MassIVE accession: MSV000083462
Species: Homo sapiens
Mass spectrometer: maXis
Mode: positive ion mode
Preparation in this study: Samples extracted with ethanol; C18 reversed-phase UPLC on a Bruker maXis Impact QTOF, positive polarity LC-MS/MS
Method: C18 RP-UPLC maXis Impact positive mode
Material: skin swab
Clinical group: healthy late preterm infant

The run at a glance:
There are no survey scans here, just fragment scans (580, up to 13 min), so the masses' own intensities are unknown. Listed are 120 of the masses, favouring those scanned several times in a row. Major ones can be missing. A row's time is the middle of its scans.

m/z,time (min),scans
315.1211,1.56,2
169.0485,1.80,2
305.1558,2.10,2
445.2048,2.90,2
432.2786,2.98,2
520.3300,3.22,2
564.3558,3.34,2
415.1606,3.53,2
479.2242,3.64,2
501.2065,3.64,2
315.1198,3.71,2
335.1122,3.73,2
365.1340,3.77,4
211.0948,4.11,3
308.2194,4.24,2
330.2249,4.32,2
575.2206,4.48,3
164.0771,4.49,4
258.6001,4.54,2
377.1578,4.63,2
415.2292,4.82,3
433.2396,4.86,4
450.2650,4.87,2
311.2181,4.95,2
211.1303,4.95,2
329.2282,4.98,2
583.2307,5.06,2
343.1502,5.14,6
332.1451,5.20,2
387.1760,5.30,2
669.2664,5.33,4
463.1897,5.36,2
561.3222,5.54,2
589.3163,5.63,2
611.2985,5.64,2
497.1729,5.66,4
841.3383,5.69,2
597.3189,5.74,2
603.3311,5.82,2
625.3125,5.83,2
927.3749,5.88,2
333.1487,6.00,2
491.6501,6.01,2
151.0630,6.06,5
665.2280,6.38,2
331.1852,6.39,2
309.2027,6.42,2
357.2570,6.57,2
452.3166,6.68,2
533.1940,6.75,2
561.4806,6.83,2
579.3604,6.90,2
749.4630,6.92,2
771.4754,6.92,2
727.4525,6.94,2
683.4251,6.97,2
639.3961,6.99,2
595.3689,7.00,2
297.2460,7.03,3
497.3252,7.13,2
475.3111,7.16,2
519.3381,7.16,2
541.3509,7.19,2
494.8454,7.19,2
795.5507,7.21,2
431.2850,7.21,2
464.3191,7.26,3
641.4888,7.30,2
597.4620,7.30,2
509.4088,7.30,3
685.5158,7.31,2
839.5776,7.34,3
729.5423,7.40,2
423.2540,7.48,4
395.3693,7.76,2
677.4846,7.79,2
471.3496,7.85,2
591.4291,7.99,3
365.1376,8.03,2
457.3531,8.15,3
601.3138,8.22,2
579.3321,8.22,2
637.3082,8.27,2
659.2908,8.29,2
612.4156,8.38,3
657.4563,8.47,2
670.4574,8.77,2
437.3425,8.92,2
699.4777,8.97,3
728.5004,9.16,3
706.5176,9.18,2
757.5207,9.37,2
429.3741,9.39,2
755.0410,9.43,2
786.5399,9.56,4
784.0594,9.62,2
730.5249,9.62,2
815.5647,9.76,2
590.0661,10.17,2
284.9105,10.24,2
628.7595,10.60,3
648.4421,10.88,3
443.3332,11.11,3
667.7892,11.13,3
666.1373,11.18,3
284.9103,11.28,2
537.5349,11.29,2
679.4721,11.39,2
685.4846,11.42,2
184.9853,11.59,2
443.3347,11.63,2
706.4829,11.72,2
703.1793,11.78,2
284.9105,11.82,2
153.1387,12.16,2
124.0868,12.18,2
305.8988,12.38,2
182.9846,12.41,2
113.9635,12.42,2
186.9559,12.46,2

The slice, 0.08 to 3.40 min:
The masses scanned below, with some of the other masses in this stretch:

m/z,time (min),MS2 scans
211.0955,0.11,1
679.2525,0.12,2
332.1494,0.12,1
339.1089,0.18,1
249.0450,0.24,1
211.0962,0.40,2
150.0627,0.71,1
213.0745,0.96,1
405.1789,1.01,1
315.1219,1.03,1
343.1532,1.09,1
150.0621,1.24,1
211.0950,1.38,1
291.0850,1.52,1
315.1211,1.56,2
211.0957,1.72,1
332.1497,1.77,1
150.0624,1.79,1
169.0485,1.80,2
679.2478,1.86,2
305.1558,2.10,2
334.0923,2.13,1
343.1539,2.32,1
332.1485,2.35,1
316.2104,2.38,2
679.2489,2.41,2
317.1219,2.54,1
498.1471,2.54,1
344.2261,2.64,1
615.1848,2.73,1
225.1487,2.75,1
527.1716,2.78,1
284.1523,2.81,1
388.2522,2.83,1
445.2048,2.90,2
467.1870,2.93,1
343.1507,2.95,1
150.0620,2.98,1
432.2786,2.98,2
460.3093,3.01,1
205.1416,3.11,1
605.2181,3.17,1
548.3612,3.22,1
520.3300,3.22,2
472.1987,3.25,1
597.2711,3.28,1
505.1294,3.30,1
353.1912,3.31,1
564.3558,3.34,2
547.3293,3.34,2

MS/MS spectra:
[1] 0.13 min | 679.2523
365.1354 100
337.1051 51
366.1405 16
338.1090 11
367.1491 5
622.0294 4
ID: Formula candidates: C40H39O10+, score 0.15. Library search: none.

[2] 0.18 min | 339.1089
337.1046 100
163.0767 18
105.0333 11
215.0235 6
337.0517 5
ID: Tentatively Diethylene glycol dibenzoate, O=C(OCCOCCOC(=O)c1ccccc1)c1ccccc1 (C18H18O5, [M+Na]+). What was isolated is the M+2 isotope of that ion.

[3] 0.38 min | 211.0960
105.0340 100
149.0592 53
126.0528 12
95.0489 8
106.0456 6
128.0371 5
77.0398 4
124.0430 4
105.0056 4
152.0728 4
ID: [M+H]+ of C11H14O4, probably 2-(2-Hydroxyethoxy)ethyl benzoate, O=C(OCCOCCO)c1ccccc1. Likely class: Benzene and substituted derivatives.
Ranked candidates for C11H14O4 [M+H]+: 2-(2-Hydroxyethoxy)ethyl benzoate, O=C(OCCOCCO)c1ccccc1 (0.73); not listed (0.27)

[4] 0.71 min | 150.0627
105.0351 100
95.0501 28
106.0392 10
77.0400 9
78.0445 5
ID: Composition C9H9O2+; not identified further. What was isolated is the M+1 isotope of that ion.

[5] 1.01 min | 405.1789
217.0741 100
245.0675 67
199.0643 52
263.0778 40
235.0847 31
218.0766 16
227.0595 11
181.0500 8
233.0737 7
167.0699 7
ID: Formula candidates: C19H25N4O6+, score 0.11. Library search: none.

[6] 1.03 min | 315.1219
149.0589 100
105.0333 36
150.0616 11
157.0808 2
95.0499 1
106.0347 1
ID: Tentatively Diethylene glycol dibenzoate, O=C(OCCOCCOC(=O)c1ccccc1)c1ccccc1 (C18H18O5, [M+H]+). A better scan would help confirm this.
Ranked candidates for C18H18O5 [M+H]+: Diethylene glycol dibenzoate, O=C(OCCOCCOC(=O)c1ccccc1)c1ccccc1 (0.56); not listed (0.44)

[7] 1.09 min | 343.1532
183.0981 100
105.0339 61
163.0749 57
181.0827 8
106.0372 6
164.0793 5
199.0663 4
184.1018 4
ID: Ion formula probably C20H23O5+.

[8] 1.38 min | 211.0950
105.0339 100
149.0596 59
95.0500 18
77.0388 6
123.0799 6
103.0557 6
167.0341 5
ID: [M+H]+ of C11H14O4, probably 2-(2-Hydroxyethoxy)ethyl benzoate, O=C(OCCOCCO)c1ccccc1. Likely class: Benzene and substituted derivatives.
Ranked candidates for C11H14O4 [M+H]+: 2-(2-Hydroxyethoxy)ethyl benzoate, O=C(OCCOCCO)c1ccccc1 (0.74); not listed (0.26)

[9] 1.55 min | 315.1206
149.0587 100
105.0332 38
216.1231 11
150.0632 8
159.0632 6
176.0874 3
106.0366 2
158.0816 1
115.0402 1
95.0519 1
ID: [M+H]+ of C18H18O5, probably Diethylene glycol dibenzoate, O=C(OCCOCCOC(=O)c1ccccc1)c1ccccc1. A better scan would help confirm this.
Ranked candidates for C18H18O5 [M+H]+: Diethylene glycol dibenzoate, O=C(OCCOCCOC(=O)c1ccccc1)c1ccccc1 (0.82); not listed (0.18)

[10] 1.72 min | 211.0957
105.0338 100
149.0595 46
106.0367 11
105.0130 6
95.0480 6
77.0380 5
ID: [M+H]+ of C11H14O4, probably 2-(2-Hydroxyethoxy)ethyl benzoate, O=C(OCCOCCO)c1ccccc1. Likely class: Benzene and substituted derivatives.
Ranked candidates for C11H14O4 [M+H]+: 2-(2-Hydroxyethoxy)ethyl benzoate, O=C(OCCOCCO)c1ccccc1 (0.74); not listed (0.26)

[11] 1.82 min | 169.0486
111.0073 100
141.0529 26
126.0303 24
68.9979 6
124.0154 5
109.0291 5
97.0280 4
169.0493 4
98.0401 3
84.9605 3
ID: Precursor loses CO to 141.0529. Tentatively 2,6-Dimethoxyquinone, COC1=CC(=O)C=C(OC)C1=O (C8H8O4, [M+H]+). Likely class: Organooxygen compounds.
Ranked candidates for C8H8O4 [M+H]+: 2,6-Dimethoxyquinone, COC1=CC(=O)C=C(OC)C1=O (0.60); 2,5-Dimethoxy-1,4-benzoquinone, COC1=CC(=O)C(OC)=CC1=O (0.14); 4,5-dimethoxycyclohexa-3,5-diene-1,2-dione, COC1=CC(=O)C(=O)C=C1OC (0.05); 3,5-dimethoxycyclohexa-3,5-diene-1,2-dione, COC1=CC(=O)C(=O)C(OC)=C1 (0.04); not listed (0.17)

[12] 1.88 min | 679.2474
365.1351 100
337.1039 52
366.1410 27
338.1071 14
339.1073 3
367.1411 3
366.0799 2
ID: Formula candidates: C29H43O18+, score 0.26. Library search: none.

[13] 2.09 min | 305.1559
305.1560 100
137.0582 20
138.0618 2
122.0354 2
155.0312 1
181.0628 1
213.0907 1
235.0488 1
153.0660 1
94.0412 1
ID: [M+Na]+ of C12H26O7, probably Hexaethylene glycol, OCCOCCOCCOCCOCCOCCO. Another ion of the same compound would help confirm this.

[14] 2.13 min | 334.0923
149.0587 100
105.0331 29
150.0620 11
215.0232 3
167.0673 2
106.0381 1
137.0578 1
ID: No confident formula. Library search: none.

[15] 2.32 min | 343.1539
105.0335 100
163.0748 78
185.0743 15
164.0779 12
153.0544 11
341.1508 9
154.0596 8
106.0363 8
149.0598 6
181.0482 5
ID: Tentatively Di(propylene glycol) dibenzoate, CC(COCC(C)OC(=O)c1ccccc1)OC(=O)c1ccccc1 (C20H22O5, [M+H]+). Likely class: Benzene and substituted derivatives.
Ranked candidates for C20H22O5 [M+H]+: Di(propylene glycol) dibenzoate, CC(COCC(C)OC(=O)c1ccccc1)OC(=O)c1ccccc1 (0.59); 2-(2-benzoyloxypropoxy)propyl benzoate, CC(COC(=O)c1ccccc1)OCC(C)OC(=O)c1ccccc1 (0.11); 3-(3-benzoyloxypropoxy)propyl benzoate, O=C(OCCCOCCCOC(=O)c1ccccc1)c1ccccc1 (0.10); 2-(1-benzoyloxypropan-2-yloxy)propyl benzoate, CC(COC(=O)c1ccccc1)OC(C)COC(=O)c1ccccc1 (0.09); not listed (0.11)

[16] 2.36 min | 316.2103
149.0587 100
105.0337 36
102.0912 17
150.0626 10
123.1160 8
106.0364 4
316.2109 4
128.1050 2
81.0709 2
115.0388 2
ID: Likely formula C16H29NO5 ([M+H]+, ion C16H30NO5+). A better scan would help confirm this.
Ranked candidates for C16H29NO5 [M+H]+: COC(=O)CCC(=O)OCCN1C(C)(C)CC(O)CC1(C)C (0.09); CC1(C)CC(OC(=O)CCCC(=O)O)CC(C)(C)N1CCO (in silico) (0.03); not listed (0.88)

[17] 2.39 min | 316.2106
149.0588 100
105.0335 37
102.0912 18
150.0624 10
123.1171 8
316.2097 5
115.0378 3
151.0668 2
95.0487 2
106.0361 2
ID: Likely formula C16H29NO5 ([M+H]+, ion C16H30NO5+). A better scan would help confirm this.
Ranked candidates for C16H29NO5 [M+H]+: COC(=O)CCC(=O)OCCN1C(C)(C)CC(O)CC1(C)C (0.09); CC1(C)CC(OC(=O)CCCC(=O)O)CC(C)(C)N1CCO (in silico) (0.03); not listed (0.88)

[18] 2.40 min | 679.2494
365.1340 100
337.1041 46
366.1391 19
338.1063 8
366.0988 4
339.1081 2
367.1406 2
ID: Formula candidates: C29H43O18+, score 0.14. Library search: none.

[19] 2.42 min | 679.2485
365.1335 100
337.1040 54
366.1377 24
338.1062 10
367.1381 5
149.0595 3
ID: Formula candidates: C29H43O18+, score 0.28. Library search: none.

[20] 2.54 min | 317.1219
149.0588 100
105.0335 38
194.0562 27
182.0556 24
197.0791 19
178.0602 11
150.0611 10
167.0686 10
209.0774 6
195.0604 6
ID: Ion formula probably C14H21O8+. The call may need more than this one scan.

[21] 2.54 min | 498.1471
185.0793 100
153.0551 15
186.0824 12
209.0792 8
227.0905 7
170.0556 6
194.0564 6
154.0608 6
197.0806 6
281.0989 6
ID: Ion formula probably C19H29N3NaO9S+. Another ion of the same compound would help confirm this.

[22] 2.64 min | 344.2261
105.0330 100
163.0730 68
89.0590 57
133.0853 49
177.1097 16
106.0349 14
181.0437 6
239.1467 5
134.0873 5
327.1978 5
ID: [M+NH4]+ of C14H30O8, probably heptaethylene glycol, OCCOCCOCCOCCOCCOCCOCCO. Likely class: Organooxygen compounds.
Ranked candidates for C14H30O8 [M+NH4]+: heptaethylene glycol, OCCOCCOCCOCCOCCOCCOCCO (0.88); not listed (0.12)

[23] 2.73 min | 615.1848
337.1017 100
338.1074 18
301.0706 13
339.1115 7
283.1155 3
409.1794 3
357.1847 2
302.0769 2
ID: Formula candidates: C34H31O11+, score 0.15. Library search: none.

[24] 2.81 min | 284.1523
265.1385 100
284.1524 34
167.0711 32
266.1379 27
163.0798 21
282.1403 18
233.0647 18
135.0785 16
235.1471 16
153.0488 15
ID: Ion formula probably C13H24NaO5+. What was isolated is the M+1 isotope of that ion.

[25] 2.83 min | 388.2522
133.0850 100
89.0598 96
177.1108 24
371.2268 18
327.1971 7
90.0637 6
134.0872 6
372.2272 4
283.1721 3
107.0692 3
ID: Precursor loses NH3 to 371.2268. [M+NH4]+ of C16H34O9, probably Octaethylene glycol, OCCOCCOCCOCCOCCOCCOCCOCCO.
Ranked candidates for C16H34O9 [M+NH4]+: Octaethylene glycol, OCCOCCOCCOCCOCCOCCOCCOCCO (0.90); not listed (0.10)

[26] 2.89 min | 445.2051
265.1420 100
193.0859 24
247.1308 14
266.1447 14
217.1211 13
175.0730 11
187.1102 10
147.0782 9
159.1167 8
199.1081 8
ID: Level 2: C21H32O10 | [M+H]+ | CC(C=CC1(O)C2(C)COC1(C)CC(OC1OC(CO)C(O)C(O)C1O)C2)=CC(=O)O No standard was run, so an isomer is possible.

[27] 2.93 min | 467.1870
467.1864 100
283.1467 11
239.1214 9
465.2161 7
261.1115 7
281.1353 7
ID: Comes out with scan 26, and the two masses fit one molecule, C21H32O10, as [M+H]+ there and [M+Na]+ here. From this scan alone: Likely dihydrophaseic acid 4-O-glucoside, CC(C=CC1(O)C2(C)COC1(C)CC(OC1OC(CO)C(O)C(O)C1O)C2)=CC(=O)O or a close isomer (C21H32O10, [M+Na]+). Likely class: Prenol lipids. Another ion of the same compound would help confirm this.

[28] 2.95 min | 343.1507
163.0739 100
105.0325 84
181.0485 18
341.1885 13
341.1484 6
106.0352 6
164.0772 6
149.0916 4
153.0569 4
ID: Tentatively Di(propylene glycol) dibenzoate, CC(COCC(C)OC(=O)c1ccccc1)OC(=O)c1ccccc1 (C20H22O5, [M+H]+). Likely class: Benzene and substituted derivatives.
Ranked candidates for C20H22O5 [M+H]+: Di(propylene glycol) dibenzoate, CC(COCC(C)OC(=O)c1ccccc1)OC(=O)c1ccccc1 (0.60); 2-(2-benzoyloxypropoxy)propyl benzoate, CC(COC(=O)c1ccccc1)OCC(C)OC(=O)c1ccccc1 (0.11); 3-(3-benzoyloxypropoxy)propyl benzoate, O=C(OCCCOCCCOC(=O)c1ccccc1)c1ccccc1 (0.10); 2-(1-benzoyloxypropan-2-yloxy)propyl benzoate, CC(COC(=O)c1ccccc1)OC(C)COC(=O)c1ccccc1 (0.09); not listed (0.10)

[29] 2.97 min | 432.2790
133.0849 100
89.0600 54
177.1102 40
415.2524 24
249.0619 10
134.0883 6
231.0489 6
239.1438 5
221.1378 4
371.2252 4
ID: Precursor loses NH3 to 415.2524. [M+NH4]+ of C18H38O10, probably Nonaethylene glycol, OCCOCCOCCOCCOCCOCCOCCOCCOCCO. Likely class: Organooxygen compounds.
Ranked candidates for C18H38O10 [M+NH4]+: Nonaethylene glycol, OCCOCCOCCOCCOCCOCCOCCOCCOCCO (0.86); not listed (0.14)

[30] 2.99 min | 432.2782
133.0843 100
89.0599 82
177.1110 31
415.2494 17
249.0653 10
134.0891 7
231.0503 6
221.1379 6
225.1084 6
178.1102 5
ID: Precursor loses NH3 to 415.2494. [M+NH4]+ of C18H38O10, probably Nonaethylene glycol, OCCOCCOCCOCCOCCOCCOCCOCCOCCO.
Ranked candidates for C18H38O10 [M+NH4]+: Nonaethylene glycol, OCCOCCOCCOCCOCCOCCOCCOCCOCCO (0.85); not listed (0.15)

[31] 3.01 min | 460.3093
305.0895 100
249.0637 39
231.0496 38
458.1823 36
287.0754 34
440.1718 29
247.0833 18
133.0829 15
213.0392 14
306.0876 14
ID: Ion formula probably C20H46NO10+. A better scan would help confirm this. Much of the strong signal is not assigned to this ion.

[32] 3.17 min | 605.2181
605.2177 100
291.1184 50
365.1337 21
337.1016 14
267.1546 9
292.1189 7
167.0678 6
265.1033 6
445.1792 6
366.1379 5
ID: Likely Lyoniresinol 9'-glucoside, COc1cc(C2c3c(cc(OC)c(O)c3OC)CC(CO)C2COC2OC(CO)C(O)C(O)C2O)cc(OC)c1O or a close isomer (C28H38O13, [M+Na]+).

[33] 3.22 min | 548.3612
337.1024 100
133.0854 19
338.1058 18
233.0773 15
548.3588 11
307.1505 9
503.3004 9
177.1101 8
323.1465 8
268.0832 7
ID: Composition C24H54NO12+; not identified further. A better scan would help confirm this. Much of the strong signal is not assigned to this ion.

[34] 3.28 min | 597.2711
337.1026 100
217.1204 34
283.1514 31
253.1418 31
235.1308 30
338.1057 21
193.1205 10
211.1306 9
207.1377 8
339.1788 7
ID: Likely formula C29H36N6O8 ([M+H]+, ion C29H37N6O8+). A better scan would help confirm this.

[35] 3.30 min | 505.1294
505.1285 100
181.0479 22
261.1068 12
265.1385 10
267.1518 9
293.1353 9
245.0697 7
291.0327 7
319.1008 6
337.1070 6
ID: Likely formula C22H26O12 ([M+Na]+, ion C22H26NaO12+).
Ranked candidates for C22H26O12 [M+Na]+: 4-Hydroxy-2-methoxyphenol 1-O-(6-O-syringoyl)glucoside, COc1cc(O)ccc1OC1OC(COC(=O)c2cc(OC)c(O)c(OC)c2)C(O)C(O)C1O (0.18); COc1cc(OC2OC(COC(=O)c3cc(OC)c(O)c(OC)c3)C(O)C(O)C2O)ccc1O (0.07); not listed (0.75)

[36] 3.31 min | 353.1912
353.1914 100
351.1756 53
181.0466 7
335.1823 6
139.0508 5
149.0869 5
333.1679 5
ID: Precursor loses H2O to 335.1823. Formula candidates: C14H29N2O8+, score 0.73; C15H33N2O3S2+, score 0.13. Top candidate: [M+H]+ of C14H28N2O8. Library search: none.

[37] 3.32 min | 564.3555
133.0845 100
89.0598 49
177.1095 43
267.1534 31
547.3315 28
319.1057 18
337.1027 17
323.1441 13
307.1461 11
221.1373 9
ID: Precursor loses NH3 to 547.3315. [M+NH4]+ of C24H50O13, probably dodecaethylene glycol, OCCOCCOCCOCCOCCOCCOCCOCCOCCOCCOCCOCCO. Likely class: Organooxygen compounds.
Ranked candidates for C24H50O13 [M+NH4]+: dodecaethylene glycol, OCCOCCOCCOCCOCCOCCOCCOCCOCCOCCOCCOCCO (0.82); not listed (0.18)

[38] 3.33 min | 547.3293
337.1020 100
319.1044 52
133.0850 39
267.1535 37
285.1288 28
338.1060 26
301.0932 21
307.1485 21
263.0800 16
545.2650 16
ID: Comes out with scan 37, and the two masses fit one molecule, C24H50O13, as [M+NH4]+ there and [M+H]+ here. The ion is then C24H51O13+.

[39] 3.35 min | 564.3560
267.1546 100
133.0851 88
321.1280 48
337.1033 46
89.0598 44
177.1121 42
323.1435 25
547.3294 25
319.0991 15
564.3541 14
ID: Precursor loses NH3 to 547.3294. [M+NH4]+ of C24H50O13, probably dodecaethylene glycol, OCCOCCOCCOCCOCCOCCOCCOCCOCCOCCOCCOCCO.

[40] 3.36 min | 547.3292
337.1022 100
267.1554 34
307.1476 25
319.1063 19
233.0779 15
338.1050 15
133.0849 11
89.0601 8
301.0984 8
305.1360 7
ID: Elutes with scan 37, and the two masses fit one molecule, C24H50O13, as [M+NH4]+ there and [M+H]+ here. Tentatively dodecaethylene glycol, OCCOCCOCCOCCOCCOCCOCCOCCOCCOCCOCCOCCO (C24H50O13, [M+H]+). A better scan would help confirm this.
Ranked candidates for C24H50O13 [M+H]+: dodecaethylene glycol, OCCOCCOCCOCCOCCOCCOCCOCCOCCOCCOCCOCCO (0.69); not listed (0.31)

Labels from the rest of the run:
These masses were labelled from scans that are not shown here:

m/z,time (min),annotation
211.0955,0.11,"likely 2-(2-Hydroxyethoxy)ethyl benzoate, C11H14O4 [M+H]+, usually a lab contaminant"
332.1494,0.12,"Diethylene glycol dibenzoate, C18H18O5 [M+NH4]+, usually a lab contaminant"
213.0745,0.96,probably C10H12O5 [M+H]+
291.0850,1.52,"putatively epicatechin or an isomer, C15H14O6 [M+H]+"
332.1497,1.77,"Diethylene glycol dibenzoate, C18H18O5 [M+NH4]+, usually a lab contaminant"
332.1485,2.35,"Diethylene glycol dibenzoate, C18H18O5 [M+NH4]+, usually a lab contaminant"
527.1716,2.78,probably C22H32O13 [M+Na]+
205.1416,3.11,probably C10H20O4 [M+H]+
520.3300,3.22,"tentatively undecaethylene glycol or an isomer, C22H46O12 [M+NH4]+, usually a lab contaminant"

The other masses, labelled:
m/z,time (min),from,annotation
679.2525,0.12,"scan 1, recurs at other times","no label (perhaps background, or a peak's tail)"
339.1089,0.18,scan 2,perhaps an isotope peak of C18H18NaO5+
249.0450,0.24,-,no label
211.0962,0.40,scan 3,"likely 2-(2-Hydroxyethoxy)ethyl benzoate, C11H14O4 [M+H]+, usually a lab contaminant"
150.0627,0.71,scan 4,perhaps an isotope peak of C9H9O2+
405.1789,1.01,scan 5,no label
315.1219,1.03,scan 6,"tentatively Diethylene glycol dibenzoate, C18H18O5 [M+H]+, usually a lab contaminant"
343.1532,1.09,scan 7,tentatively C20H23O5+
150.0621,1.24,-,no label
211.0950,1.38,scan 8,"likely 2-(2-Hydroxyethoxy)ethyl benzoate, C11H14O4 [M+H]+, usually a lab contaminant"
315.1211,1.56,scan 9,"likely Diethylene glycol dibenzoate, C18H18O5 [M+H]+, usually a lab contaminant"
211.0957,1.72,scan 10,"likely 2-(2-Hydroxyethoxy)ethyl benzoate, C11H14O4 [M+H]+, usually a lab contaminant"
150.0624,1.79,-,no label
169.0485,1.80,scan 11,"tentatively 2,6-Dimethoxyquinone, C8H8O4 [M+H]+"
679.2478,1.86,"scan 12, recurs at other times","no label (perhaps background, or a peak's tail)"
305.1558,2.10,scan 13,"likely Hexaethylene glycol, C12H26O7 [M+Na]+, usually a lab contaminant"
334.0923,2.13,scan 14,no label
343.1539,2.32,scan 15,"tentatively Di(propylene glycol) dibenzoate, C20H22O5 [M+H]+, usually a lab contaminant"
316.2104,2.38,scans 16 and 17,probably C16H29NO5 [M+H]+
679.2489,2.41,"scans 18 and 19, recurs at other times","no label (perhaps background, or a peak's tail)"
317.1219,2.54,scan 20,tentatively C14H21O8+
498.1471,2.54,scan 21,tentatively C19H29N3NaO9S+
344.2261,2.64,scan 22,"likely heptaethylene glycol, C14H30O8 [M+NH4]+, usually a lab contaminant"
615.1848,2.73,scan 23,no label
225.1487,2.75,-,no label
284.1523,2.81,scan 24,perhaps an isotope peak of C13H24NaO5+
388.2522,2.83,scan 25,"likely Octaethylene glycol, C16H34O9 [M+NH4]+, usually a lab contaminant"
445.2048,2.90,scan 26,"putatively CC(C=CC1(O)C2(C)COC1(C)CC(OC1OC(CO)C(O)C(O)C1O)C2)=CC(=O)O or an isomer, C21H32O10 [M+H]+"
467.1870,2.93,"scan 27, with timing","likely dihydrophaseic acid 4-O-glucoside or an isomer, C21H32O10 [M+Na]+, though it may just be [M+Na]+ of the molecule that gives 445.2048 (C21H32O10)"
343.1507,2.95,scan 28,"tentatively Di(propylene glycol) dibenzoate, C20H22O5 [M+H]+, usually a lab contaminant"
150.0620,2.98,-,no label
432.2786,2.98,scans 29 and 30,"likely Nonaethylene glycol, C18H38O10 [M+NH4]+, usually a lab contaminant"
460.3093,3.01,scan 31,tentatively C20H46NO10+ (the spectrum may be mixed)
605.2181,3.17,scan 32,"likely Lyoniresinol 9'-glucoside or an isomer, C28H38O13 [M+Na]+"
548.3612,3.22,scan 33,probably C24H54NO12+ (the spectrum may be mixed)
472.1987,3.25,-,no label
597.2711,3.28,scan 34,probably C29H36N6O8 [M+H]+
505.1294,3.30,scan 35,probably C22H26O12 [M+Na]+
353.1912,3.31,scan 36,no label
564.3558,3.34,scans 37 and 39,"likely dodecaethylene glycol, C24H50O13 [M+NH4]+, usually a lab contaminant"
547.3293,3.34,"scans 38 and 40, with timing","probably [M+H]+ of the molecule that gives 564.3558 (likely dodecaethylene glycol), usually a lab contaminant"

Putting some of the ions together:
- At 3.34 min, 2 masses probably come from one molecule, likely dodecaethylene glycol (C24H50O13), usually a lab contaminant: 564.3558 [M+NH4]+ and 547.3293 [M+H]+.